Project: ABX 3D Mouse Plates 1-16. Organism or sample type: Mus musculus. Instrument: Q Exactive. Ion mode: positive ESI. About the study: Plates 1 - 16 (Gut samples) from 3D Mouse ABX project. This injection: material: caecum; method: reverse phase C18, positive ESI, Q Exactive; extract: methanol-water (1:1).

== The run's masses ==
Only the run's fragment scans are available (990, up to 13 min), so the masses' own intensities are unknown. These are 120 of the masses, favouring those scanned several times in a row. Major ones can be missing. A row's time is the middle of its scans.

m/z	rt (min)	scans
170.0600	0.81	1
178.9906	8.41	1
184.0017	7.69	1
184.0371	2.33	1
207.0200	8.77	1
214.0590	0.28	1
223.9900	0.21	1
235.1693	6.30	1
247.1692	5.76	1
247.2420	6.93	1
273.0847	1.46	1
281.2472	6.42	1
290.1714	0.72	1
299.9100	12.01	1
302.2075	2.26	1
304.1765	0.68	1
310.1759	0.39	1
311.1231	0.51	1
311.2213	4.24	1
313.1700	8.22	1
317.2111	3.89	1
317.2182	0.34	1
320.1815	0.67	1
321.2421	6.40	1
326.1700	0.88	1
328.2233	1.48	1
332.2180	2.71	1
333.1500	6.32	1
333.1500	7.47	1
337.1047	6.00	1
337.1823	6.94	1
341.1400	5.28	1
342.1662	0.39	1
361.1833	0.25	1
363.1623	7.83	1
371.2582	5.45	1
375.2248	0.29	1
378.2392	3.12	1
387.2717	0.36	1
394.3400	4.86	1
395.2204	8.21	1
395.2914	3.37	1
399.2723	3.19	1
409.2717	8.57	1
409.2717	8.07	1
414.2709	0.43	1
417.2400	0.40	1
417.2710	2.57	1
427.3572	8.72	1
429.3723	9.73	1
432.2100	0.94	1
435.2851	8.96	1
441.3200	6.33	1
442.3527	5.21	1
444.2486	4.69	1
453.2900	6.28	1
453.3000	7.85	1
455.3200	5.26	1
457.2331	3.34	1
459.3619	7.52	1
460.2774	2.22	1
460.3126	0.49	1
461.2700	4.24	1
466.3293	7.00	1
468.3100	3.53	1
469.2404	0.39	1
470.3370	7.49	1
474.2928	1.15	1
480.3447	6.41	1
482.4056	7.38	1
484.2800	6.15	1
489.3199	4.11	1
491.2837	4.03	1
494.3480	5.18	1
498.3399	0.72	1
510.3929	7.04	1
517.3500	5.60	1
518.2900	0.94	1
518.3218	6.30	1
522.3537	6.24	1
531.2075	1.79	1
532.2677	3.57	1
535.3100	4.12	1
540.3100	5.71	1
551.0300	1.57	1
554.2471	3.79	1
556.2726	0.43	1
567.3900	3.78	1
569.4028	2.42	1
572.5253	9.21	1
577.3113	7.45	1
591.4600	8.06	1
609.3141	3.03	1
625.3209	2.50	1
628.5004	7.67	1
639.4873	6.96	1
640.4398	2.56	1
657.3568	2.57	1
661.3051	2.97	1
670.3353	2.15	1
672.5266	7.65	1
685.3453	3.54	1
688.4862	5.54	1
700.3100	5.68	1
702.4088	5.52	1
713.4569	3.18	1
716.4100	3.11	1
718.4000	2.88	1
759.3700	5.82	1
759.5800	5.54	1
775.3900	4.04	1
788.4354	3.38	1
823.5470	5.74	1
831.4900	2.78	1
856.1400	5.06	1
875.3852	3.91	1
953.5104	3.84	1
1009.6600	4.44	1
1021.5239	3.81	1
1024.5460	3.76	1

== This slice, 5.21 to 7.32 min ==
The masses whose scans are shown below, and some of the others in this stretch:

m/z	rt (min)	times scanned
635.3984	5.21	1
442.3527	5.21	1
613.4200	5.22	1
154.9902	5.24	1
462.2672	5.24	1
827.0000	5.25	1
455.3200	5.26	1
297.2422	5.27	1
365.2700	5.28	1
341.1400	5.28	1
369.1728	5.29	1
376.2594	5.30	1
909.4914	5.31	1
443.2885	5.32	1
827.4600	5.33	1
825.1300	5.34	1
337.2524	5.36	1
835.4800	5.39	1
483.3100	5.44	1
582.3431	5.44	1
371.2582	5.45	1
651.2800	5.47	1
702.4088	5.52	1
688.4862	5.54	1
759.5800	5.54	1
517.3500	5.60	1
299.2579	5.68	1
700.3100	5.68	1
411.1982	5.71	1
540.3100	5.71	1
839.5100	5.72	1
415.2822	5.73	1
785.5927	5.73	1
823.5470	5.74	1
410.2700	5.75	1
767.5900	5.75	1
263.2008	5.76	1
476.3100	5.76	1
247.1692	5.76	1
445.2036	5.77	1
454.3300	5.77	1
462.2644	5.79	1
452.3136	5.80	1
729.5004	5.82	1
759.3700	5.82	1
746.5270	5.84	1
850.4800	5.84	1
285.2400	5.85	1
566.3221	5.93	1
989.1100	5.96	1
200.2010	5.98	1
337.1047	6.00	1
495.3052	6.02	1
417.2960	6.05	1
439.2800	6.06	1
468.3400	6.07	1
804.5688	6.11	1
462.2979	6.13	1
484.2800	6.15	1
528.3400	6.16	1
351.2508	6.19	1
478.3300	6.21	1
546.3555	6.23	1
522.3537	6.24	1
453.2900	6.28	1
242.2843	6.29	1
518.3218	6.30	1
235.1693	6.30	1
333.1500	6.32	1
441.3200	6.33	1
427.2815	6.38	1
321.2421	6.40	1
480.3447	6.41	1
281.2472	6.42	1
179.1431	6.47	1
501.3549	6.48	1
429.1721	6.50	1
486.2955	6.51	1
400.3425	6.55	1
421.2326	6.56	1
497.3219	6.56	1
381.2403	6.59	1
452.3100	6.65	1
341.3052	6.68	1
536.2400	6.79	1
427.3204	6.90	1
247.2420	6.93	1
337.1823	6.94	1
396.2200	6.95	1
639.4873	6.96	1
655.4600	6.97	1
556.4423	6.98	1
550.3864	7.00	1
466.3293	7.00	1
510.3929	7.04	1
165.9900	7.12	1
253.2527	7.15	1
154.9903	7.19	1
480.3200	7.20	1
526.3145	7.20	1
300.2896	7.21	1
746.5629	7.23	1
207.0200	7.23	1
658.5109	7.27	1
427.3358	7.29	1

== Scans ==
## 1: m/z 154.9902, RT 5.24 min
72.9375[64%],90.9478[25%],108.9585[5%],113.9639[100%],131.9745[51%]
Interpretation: Likely inorganic or metal-containing ion.

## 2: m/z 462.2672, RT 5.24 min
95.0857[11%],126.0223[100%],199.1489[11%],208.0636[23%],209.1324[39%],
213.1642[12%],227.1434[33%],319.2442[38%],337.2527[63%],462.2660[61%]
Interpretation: Ion formula probably C26H40NO4S+.
Peaks: 462.2660 = C26H40NO4S+ precursor; 337.2527 = C24H33O+; 227.1434 = C16H19O+; 213.1642 = C16H21+; 209.1324 = C16H17+; 208.0636 = C7H14NO4S+; 199.1489 = C15H19+; 126.0223 = C2H8NO3S+; 95.0857 = C7H11+

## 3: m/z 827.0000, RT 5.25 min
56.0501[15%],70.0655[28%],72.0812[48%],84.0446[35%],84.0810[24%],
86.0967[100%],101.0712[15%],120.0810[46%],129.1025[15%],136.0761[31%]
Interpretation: Low-mass fragments fit 136.0761 C8H10NO+, 129.1025 C6H13N2O+, 120.0810 C8H10N+, 101.0712 C4H9N2O+, 86.0967 C5H12N+, 84.0810 C5H10N+, 84.0446 C4H6NO+, 72.0812 C4H10N+, 70.0655 C4H8N+, 56.0501 C3H6N+. Often a marker: 136.0761 (tyrosine immonium), 120.0810 (phenylalanine immonium), 84.0810 (lysine or pipecolate immonium); isomers are possible.

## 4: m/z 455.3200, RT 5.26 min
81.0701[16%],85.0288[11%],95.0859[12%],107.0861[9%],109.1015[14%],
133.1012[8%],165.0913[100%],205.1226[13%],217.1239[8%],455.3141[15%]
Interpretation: Tentative formulas, best first: C22H47O9+, score 0.21. Low-mass fragments fit 133.1012 C10H13+, 109.1015 C8H13+, 107.0861 C8H11+, 95.0859 C7H11+, 85.0288 C4H5O2+, 81.0701 C6H9+.

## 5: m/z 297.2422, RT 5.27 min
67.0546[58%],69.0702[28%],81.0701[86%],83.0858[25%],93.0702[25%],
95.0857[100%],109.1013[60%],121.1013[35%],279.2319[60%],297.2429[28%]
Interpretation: A weak lead: FA 18:1;O2, C18H34O4, [M+H-H2O]+.
Peaks: 297.2429 = C18H33O3+ precursor; 279.2319 = C18H31O2+; 121.1013 = C9H13+; 109.1013 = C8H13+; 95.0857 = C7H11+; 93.0702 = C7H9+; 83.0858 = C6H11+; 81.0701 = C6H9+; 69.0702 = C5H9+; 67.0546 = C5H7+

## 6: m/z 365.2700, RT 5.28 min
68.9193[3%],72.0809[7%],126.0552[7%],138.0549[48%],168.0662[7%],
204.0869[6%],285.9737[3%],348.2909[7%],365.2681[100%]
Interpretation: Low-mass fragments fit 138.0549 C7H8NO2+, 126.0552 C6H8NO2+, 72.0809 C4H10N+.

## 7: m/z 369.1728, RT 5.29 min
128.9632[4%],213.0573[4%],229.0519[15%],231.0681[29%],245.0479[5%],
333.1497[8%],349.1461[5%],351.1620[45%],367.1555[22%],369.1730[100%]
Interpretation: Reads as iron adduct ion (FeC18H33O4+).

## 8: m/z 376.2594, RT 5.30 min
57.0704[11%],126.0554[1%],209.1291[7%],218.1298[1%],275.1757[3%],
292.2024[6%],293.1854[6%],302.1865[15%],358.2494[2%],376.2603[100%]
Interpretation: [M+H]+ of C21H33N3O3, probably CC(C)(C)C(=O)Nc1cc(NC(=O)C(C)(C)C)cc(NC(=O)C(C)(C)C)c1.
Possible structures for C21H33N3O3 [M+H]+ (probability): CC(C)(C)C(=O)Nc1cc(NC(=O)C(C)(C)C)cc(NC(=O)C(C)(C)C)c1 (76%); other (24%)
Peaks: 376.2603 = C21H34N3O3+ precursor; 358.2494 = C21H32N3O2+; 302.1865 = C17H24N3O2+; 293.1854 = C16H25N2O3+; 292.2024 = C16H26N3O2+ (piece *Nc1cc(NC(=O)C(C)(C)C)cc(NC(=O)C(C)(C)C)c1); 275.1757 = C16H23N2O2+ (piece *c1cc(NC(=O)C(C)(C)C)cc(NC(=O)C(C)(C)C)c1); 218.1298 = C12H16N3O+; 209.1291 = C11H17N2O2+; 126.0554 = C6H8NO2+; 57.0704 = C4H9+ (piece *C(C)(C)C)

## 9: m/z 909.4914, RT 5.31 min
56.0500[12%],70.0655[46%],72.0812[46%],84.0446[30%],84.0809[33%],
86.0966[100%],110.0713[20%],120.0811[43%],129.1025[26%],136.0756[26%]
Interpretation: Low-mass fragments fit 136.0756 C8H10NO+, 129.1025 C6H13N2O+, 120.0811 C8H10N+, 110.0713 C5H8N3+, 86.0966 C5H12N+, 84.0809 C5H10N+, 84.0446 C4H6NO+, 72.0812 C4H10N+, 70.0655 C4H8N+, 56.0500 C3H6N+. Often a marker: 136.0756 (tyrosine immonium), 120.0811 (phenylalanine immonium), 110.0713 (histidine immonium); isomers are possible.

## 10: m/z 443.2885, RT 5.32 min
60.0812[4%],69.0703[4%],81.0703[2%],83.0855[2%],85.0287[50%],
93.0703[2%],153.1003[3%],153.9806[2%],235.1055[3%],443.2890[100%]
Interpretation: Ion formula probably C26H39N2O4+. This scan alone may not settle the call.
Peaks: 443.2890 = C26H39N2O4+ precursor; 85.0287 = C4H5O2+; 83.0855 = C6H11+; 81.0703 = C6H9+; 69.0703 = C5H9+; 60.0812 = C3H10N+

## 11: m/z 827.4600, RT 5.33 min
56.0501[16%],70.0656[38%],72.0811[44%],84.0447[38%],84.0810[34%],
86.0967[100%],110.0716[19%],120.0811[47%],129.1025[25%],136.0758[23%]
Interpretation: Low-mass fragments fit 136.0758 C8H10NO+, 129.1025 C6H13N2O+, 120.0811 C8H10N+, 110.0716 C5H8N3+, 86.0967 C5H12N+, 84.0810 C5H10N+, 84.0447 C4H6NO+, 72.0811 C4H10N+, 70.0656 C4H8N+, 56.0501 C3H6N+. Often a marker: 136.0758 (tyrosine immonium), 120.0811 (phenylalanine immonium), 110.0716 (histidine immonium); isomers are possible.

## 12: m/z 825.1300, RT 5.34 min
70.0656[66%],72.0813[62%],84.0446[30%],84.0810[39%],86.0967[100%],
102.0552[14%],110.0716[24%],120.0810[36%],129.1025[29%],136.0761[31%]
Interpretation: Low-mass fragments fit 136.0761 C8H10NO+, 129.1025 C6H13N2O+, 120.0810 C8H10N+, 110.0716 C5H8N3+, 102.0552 C4H8NO2+, 86.0967 C5H12N+, 84.0810 C5H10N+, 84.0446 C4H6NO+, 72.0813 C4H10N+, 70.0656 C4H8N+. Often a marker: 136.0761 (tyrosine immonium), 120.0810 (phenylalanine immonium), 110.0716 (histidine immonium); isomers are possible.

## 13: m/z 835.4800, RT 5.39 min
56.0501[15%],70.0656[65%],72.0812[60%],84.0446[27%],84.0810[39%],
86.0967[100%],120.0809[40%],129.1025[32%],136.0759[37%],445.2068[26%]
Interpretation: Low-mass fragments fit 136.0759 C8H10NO+, 129.1025 C6H13N2O+, 120.0809 C8H10N+, 86.0967 C5H12N+, 84.0810 C5H10N+, 84.0446 C4H6NO+, 72.0812 C4H10N+, 70.0656 C4H8N+, 56.0501 C3H6N+. Often a marker: 136.0759 (tyrosine immonium), 120.0809 (phenylalanine immonium), 86.0967 (leucine or isoleucine immonium); isomers are possible.

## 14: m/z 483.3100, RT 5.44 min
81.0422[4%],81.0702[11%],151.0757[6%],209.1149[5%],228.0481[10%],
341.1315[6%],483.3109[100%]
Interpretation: Ion formula probably C28H44NaO5+. This scan alone may not settle the call.

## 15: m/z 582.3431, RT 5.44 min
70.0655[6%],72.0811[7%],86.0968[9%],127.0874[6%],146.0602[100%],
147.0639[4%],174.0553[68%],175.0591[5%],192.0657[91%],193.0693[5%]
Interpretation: Ion formula probably C34H48NO7+.
Peaks: 192.0657 = C10H10NO3+; 174.0553 = C10H8NO2+; 146.0602 = C9H8NO+; 86.0968 = C5H12N+; 72.0811 = C4H10N+; 70.0655 = C4H8N+

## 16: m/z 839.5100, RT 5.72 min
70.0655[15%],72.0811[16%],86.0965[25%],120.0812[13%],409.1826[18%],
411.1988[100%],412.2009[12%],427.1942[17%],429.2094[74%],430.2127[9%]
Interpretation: Low-mass fragments fit 120.0812 C8H10N+, 86.0965 C5H12N+, 72.0811 C4H10N+, 70.0655 C4H8N+. Often a marker: 86.0965 (leucine or isoleucine immonium), 70.0655 (proline immonium); isomers are possible.

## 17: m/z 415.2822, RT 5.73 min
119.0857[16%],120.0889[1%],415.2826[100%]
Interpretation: Likely formula C24H40O4 ([M+Na]+, ion C24H40NaO4+).
Possible structures for C24H40O4 [M+Na]+ (probability): Deoxycholic acid, CC(CCC(=O)O)C1CCC2C3CCC4CC(O)CCC4(C)C3CC(O)C12C (10%); CCCCC(C)CC(O)C=CC1C(O)CC2C=C(CCCCC(=O)OC)CC21 (5%); Hyodeoxycholic acid, CC(CCC(=O)O)C1CCC2C3CC(O)C4CC(O)CCC4(C)C3CCC12C (5%); ChenoDeoxyCholic acid, CC(CCC(=O)O)C1CCC2C3C(O)CC4CC(O)CCC4(C)C3CCC12C (3%); COC(=O)CC(C)C1CCC2C3C(O)CC4CC(O)CCC4(C)C3CCC12C (3%); other (74%)
Peaks: 415.2826 = C24H40NaO4+ precursor; 119.0857 = C9H11+

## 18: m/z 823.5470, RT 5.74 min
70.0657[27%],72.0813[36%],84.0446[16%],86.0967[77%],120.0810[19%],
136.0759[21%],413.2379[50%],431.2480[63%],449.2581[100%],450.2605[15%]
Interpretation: Elutes with scan 17, and together they fit one molecule, C24H40O4, as [M+Na]+ there and [2M+K]+ here. Without that clue: Low-mass fragments fit 136.0759 C8H10NO+, 120.0810 C8H10N+, 86.0967 C5H12N+, 84.0446 C4H6NO+, 72.0813 C4H10N+, 70.0657 C4H8N+. Often a marker: 136.0759 (tyrosine immonium), 120.0810 (phenylalanine immonium), 86.0967 (leucine or isoleucine immonium); isomers are possible.

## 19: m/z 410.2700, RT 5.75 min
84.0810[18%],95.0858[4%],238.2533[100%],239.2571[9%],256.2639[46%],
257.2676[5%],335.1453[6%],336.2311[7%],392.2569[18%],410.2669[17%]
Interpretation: Tentative formulas, best first: C26H36NO3+, score 0.84. Top candidate: [M+H]+ of C26H35NO3. Low-mass fragments fit 84.0810 C5H10N+. Often a marker: 84.0810 (lysine or pipecolate immonium); isomers are possible.

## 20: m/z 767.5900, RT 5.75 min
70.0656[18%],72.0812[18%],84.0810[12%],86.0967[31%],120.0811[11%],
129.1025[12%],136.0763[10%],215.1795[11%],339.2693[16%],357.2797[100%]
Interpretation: Low-mass fragments fit 136.0763 C8H10NO+, 129.1025 C6H13N2O+, 120.0811 C8H10N+, 86.0967 C5H12N+, 84.0810 C5H10N+, 72.0812 C4H10N+, 70.0656 C4H8N+. Often a marker: 86.0967 (leucine or isoleucine immonium), 70.0656 (proline immonium); isomers are possible.

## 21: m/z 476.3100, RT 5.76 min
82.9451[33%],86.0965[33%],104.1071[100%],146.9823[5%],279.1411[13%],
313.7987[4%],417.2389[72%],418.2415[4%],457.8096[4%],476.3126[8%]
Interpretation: Probably LPC O-14:0, C22H48NO6P, as [M+Na]+.
Peaks: 476.3126 = C22H48NNaO6P+ precursor; 417.2389 = C19H39NaO6P+; 146.9823 = C2H5NaO4P+; 104.1071 = C5H14NO+; 86.0965 = C5H12N+

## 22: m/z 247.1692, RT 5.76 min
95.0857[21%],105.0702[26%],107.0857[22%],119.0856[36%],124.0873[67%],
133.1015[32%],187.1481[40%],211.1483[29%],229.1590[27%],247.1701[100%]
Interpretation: Composition C16H23O2+; not identified further.
Peaks: 247.1701 = C16H23O2+ precursor; 229.1590 = C16H21O+; 211.1483 = C16H19+; 187.1481 = C14H19+; 133.1015 = C10H13+; 119.0856 = C9H11+; 107.0857 = C8H11+; 105.0702 = C8H9+; 95.0857 = C7H11+

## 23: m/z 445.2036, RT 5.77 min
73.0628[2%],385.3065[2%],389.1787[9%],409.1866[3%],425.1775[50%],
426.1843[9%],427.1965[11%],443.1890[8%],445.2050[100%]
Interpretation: Tentative formulas, best first: C16H33N2O12+, score 0.26.

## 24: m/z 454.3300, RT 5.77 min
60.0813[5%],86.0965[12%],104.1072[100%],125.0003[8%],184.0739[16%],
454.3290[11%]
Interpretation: Probably LPC O-14:0, C22H48NO6P, as [M+H]+.
Peaks: 454.3290 = C22H49NO6P+ precursor; 184.0739 = C5H15NO4P+; 125.0003 = C2H6O4P+; 104.1072 = C5H14NO+; 86.0965 = C5H12N+; 60.0813 = C3H10N+

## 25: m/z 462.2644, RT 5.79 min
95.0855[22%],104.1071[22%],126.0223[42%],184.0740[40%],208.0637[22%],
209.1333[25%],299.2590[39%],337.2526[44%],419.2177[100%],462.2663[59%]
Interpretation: Low-mass fragments fit 104.1071 C5H14NO+, 95.0855 C7H11+. Often a marker: 104.1071 (choline); isomers are possible.

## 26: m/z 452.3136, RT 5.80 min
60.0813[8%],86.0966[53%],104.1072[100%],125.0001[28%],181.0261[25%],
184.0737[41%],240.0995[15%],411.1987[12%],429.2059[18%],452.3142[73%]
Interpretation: Likely formula C22H46NO6P ([M+H]+, ion C22H47NO6P+).
Peaks: 452.3142 = C22H47NO6P+ precursor; 240.0995 = C8H19NO5P+; 184.0737 = C5H15NO4P+; 181.0261 = C5H10O5P+; 125.0001 = C2H6O4P+; 104.1072 = C5H14NO+; 86.0966 = C5H12N+; 60.0813 = C3H10N+

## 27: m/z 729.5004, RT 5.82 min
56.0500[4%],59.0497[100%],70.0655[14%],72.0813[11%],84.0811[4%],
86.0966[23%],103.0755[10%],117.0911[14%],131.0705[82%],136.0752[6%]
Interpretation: Low-mass fragments fit 131.0705 C6H11O3+, 117.0911 C6H13O2+, 103.0755 C5H11O2+, 86.0966 C5H12N+, 72.0813 C4H10N+, 70.0655 C4H8N+, 59.0497 C3H7O+. Often a marker: 86.0966 (leucine or isoleucine immonium); isomers are possible.

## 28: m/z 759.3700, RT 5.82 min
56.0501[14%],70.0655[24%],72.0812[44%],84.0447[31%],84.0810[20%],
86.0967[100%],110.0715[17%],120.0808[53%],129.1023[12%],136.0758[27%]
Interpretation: Low-mass fragments fit 136.0758 C8H10NO+, 129.1023 C6H13N2O+, 120.0808 C8H10N+, 110.0715 C5H8N3+, 86.0967 C5H12N+, 84.0810 C5H10N+, 84.0447 C4H6NO+, 72.0812 C4H10N+, 70.0655 C4H8N+, 56.0501 C3H6N+. Often a marker: 136.0758 (tyrosine immonium), 120.0808 (phenylalanine immonium), 110.0715 (histidine immonium); isomers are possible.

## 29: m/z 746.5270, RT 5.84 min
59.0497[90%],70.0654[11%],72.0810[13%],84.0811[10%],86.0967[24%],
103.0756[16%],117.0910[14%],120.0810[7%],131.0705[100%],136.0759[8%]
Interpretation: Ion formula probably C36H76NO14+.
Peaks: 131.0705 = C6H11O3+; 117.0910 = C6H13O2+; 103.0756 = C5H11O2+; 59.0497 = C3H7O+

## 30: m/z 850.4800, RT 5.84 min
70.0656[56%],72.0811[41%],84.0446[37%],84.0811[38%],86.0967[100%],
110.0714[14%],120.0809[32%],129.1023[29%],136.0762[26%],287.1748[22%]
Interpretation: Low-mass fragments fit 136.0762 C8H10NO+, 129.1023 C6H13N2O+, 120.0809 C8H10N+, 110.0714 C5H8N3+, 86.0967 C5H12N+, 84.0811 C5H10N+, 84.0446 C4H6NO+, 72.0811 C4H10N+, 70.0656 C4H8N+. Often a marker: 136.0762 (tyrosine immonium), 120.0809 (phenylalanine immonium), 86.0967 (leucine or isoleucine immonium); isomers are possible.

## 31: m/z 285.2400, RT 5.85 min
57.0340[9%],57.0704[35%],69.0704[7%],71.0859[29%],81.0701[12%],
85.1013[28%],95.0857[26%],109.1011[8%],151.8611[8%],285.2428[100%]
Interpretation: Low-mass fragments fit 85.1013 C6H13+, 81.0701 C6H9+, 71.0859 C5H11+, 69.0704 C5H9+, 57.0704 C4H9+, 57.0340 C3H5O+.

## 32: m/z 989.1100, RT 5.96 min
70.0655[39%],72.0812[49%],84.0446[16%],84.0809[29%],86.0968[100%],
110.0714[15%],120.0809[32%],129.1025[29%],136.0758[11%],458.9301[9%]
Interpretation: Low-mass fragments fit 136.0758 C8H10NO+, 129.1025 C6H13N2O+, 120.0809 C8H10N+, 110.0714 C5H8N3+, 86.0968 C5H12N+, 84.0809 C5H10N+, 84.0446 C4H6NO+, 72.0812 C4H10N+, 70.0655 C4H8N+. Often a marker: 120.0809 (phenylalanine immonium), 110.0714 (histidine immonium), 86.0968 (leucine or isoleucine immonium); isomers are possible.

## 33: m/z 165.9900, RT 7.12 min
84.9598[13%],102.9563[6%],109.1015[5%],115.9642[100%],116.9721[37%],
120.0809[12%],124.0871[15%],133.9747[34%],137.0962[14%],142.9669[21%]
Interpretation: Likely inorganic or metal-containing ion.

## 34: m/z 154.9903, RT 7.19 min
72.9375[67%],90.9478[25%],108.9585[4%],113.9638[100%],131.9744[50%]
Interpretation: Likely inorganic or metal-containing ion.

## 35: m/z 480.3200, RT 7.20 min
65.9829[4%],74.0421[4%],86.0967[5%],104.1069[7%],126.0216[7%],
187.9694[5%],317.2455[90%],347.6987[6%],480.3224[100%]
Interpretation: Low-mass fragments fit 104.1069 C5H14NO+, 86.0967 C5H12N+.

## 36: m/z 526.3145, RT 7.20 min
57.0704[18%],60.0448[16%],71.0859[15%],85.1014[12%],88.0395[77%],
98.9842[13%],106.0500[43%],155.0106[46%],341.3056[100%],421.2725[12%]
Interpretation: A weak lead: LPS 18:0, C24H48NO9P, [M+H]+.
Peaks: 421.2725 = C21H42O6P+; 341.3056 = C21H41O3+; 155.0106 = C3H8O5P+; 106.0500 = C3H8NO3+; 98.9842 = H4O4P+; 88.0395 = C3H6NO2+; 85.1014 = C6H13+; 71.0859 = C5H11+; 60.0448 = C2H6NO+; 57.0704 = C4H9+

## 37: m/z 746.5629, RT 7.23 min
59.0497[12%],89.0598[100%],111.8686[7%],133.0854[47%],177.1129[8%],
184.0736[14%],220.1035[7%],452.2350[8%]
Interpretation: Likely formula C37H76O13 ([M+NH4]+, ion C37H80NO13+).
Possible structures for C37H76O13 [M+NH4]+ (probability): CCCCCCCCCCCCCOCCOCCOCCOCCOCCOCCOCCOCCOCCOCCOCCOCCO (46%); CC(C)CCCCCCCCCCOCCOCCOCCOCCOCCOCCOCCOCCOCCOCCOCCOCCO (4%); other (50%)
Peaks: 177.1129 = C8H17O4+; 133.0854 = C6H13O3+; 89.0598 = C4H9O2+; 59.0497 = C3H7O+

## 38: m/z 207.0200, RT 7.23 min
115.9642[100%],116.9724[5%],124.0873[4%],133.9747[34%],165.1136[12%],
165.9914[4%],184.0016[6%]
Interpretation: Likely inorganic or metal-containing ion. This scan alone may not settle the call.

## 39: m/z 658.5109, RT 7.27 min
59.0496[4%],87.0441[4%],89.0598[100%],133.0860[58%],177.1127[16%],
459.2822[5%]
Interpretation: Likely formula C33H68O11 ([M+NH4]+, ion C33H72NO11+).
Possible structures for C33H68O11 [M+NH4]+ (probability): C13-Alcohol-10-ethoxylate, CCCCCCCCCCCCCOCCOCCOCCOCCOCCOCCOCCOCCOCCOCCO (23%); CCCCCCCCCCCC(C)OCCOCCOCCOCCOCCOCCOCCOCCOCCOCCO (20%); CC(C)CCCCCCCCCCOCCOCCOCCOCCOCCOCCOCCOCCOCCOCCO (5%); other (52%)
Peaks: 459.2822 = C20H43O11+; 177.1127 = C8H17O4+; 133.0860 = C6H13O3+; 89.0598 = C4H9O2+; 87.0441 = C4H7O2+; 59.0496 = C3H7O+

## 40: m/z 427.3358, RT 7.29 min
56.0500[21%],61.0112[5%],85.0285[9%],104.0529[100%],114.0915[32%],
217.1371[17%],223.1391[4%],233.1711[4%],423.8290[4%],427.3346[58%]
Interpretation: Ion formula probably C24H47N2O2S+. This ion alone may not settle the call.
Peaks: 427.3346 = C24H47N2O2S+ precursor; 217.1371 = C10H21N2OS+; 114.0915 = C6H12NO+; 104.0529 = C4H10NS+; 85.0285 = C4H5O2+; 61.0112 = C2H5S+; 56.0500 = C3H6N+

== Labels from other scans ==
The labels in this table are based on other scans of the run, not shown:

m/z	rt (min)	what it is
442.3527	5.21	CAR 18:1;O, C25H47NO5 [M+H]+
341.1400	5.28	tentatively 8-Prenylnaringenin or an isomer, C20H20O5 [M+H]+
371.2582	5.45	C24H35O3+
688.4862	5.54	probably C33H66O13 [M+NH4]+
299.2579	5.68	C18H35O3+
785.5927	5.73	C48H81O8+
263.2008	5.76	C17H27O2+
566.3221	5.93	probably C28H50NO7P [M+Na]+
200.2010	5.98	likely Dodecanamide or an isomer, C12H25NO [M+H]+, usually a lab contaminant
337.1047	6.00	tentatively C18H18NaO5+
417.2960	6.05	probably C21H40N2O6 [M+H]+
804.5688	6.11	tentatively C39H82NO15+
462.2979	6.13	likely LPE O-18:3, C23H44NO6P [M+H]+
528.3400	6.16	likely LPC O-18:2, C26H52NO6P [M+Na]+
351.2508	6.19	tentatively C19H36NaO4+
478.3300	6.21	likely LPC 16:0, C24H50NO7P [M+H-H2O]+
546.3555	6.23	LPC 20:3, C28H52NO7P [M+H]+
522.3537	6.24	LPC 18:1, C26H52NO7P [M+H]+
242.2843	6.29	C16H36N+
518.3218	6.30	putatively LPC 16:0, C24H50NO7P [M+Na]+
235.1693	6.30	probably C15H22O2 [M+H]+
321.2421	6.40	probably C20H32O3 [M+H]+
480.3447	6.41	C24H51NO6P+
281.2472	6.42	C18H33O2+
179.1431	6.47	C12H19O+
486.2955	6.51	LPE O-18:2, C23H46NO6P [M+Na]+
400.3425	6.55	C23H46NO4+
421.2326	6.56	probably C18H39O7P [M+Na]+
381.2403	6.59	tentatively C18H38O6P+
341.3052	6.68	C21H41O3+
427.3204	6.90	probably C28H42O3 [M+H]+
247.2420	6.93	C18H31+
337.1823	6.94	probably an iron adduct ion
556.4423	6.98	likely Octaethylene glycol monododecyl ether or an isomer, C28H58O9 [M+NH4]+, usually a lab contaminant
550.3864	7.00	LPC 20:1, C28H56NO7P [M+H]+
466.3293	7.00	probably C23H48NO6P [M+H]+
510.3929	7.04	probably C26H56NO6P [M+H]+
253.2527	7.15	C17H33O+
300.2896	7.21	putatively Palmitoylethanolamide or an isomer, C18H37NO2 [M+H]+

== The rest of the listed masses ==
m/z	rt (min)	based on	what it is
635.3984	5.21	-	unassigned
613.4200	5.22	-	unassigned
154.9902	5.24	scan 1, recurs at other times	probably an inorganic or metal-containing ion (perhaps background, or a peak's tail)
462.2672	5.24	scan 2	tentatively C26H40NO4S+
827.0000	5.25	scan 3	unassigned
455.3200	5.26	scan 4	unassigned
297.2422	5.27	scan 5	tentatively FA 18:1;O2, C18H34O4 [M+H-H2O]+
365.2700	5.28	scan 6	unassigned
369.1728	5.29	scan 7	probably an iron adduct ion
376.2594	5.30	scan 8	likely CC(C)(C)C(=O)Nc1cc(NC(=O)C(C)(C)C)cc(NC(=O)C(C)(C)C)c1, C21H33N3O3 [M+H]+, usually a lab contaminant
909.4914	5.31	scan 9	unassigned
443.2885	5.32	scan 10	tentatively C26H39N2O4+
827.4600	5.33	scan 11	unassigned
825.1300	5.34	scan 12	unassigned
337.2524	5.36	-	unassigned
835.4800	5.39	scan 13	unassigned
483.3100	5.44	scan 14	tentatively C28H44NaO5+
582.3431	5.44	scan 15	tentatively C34H48NO7+
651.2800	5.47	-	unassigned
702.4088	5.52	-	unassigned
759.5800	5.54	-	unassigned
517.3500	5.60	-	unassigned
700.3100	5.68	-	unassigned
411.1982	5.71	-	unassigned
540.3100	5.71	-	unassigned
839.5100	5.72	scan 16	unassigned
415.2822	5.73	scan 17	probably C24H40O4 [M+Na]+
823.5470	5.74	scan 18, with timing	probably [2M+K]+ of the molecule that gives 415.2822 (C24H40O4)
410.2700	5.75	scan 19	unassigned
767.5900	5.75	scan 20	unassigned
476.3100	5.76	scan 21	likely LPC O-14:0, C22H48NO6P [M+Na]+
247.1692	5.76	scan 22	C16H23O2+
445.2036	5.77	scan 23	unassigned
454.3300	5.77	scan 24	likely LPC O-14:0, C22H48NO6P [M+H]+
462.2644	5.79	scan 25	unassigned
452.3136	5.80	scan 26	probably C22H46NO6P [M+H]+
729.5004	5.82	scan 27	unassigned
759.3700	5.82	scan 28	unassigned
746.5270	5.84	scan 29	tentatively C36H76NO14+
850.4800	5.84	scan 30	unassigned
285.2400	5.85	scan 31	unassigned
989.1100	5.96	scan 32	unassigned
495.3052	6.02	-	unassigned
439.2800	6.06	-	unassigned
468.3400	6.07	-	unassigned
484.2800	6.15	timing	probably [M+Na]+ of the molecule that gives 462.2979 (likely LPE O-18:3)
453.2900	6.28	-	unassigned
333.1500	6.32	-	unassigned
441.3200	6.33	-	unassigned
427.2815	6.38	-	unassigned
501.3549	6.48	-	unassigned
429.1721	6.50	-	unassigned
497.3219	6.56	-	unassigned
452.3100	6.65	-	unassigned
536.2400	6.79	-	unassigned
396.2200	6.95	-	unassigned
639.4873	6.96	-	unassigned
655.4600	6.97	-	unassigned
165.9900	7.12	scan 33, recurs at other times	probably an inorganic or metal-containing ion (perhaps background, or a peak's tail)
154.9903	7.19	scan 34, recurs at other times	probably an inorganic or metal-containing ion (perhaps background, or a peak's tail)
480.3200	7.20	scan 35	unassigned
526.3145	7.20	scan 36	tentatively LPS 18:0, C24H48NO9P [M+H]+
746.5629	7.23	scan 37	probably C37H76O13 [M+NH4]+
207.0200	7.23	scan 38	probably an inorganic or metal-containing ion
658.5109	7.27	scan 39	probably C33H68O11 [M+NH4]+
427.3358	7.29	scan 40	tentatively C24H47N2O2S+

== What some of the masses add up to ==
- At 5.73 min, 2 masses probably come from one molecule, C24H40O4: 415.2822 [M+Na]+ and 823.5470 [2M+K]+.
- At 6.13 min, 2 masses probably come from one molecule, likely LPE O-18:3 (C23H44NO6P): 462.2979 [M+H]+ and 484.2800 [M+Na]+.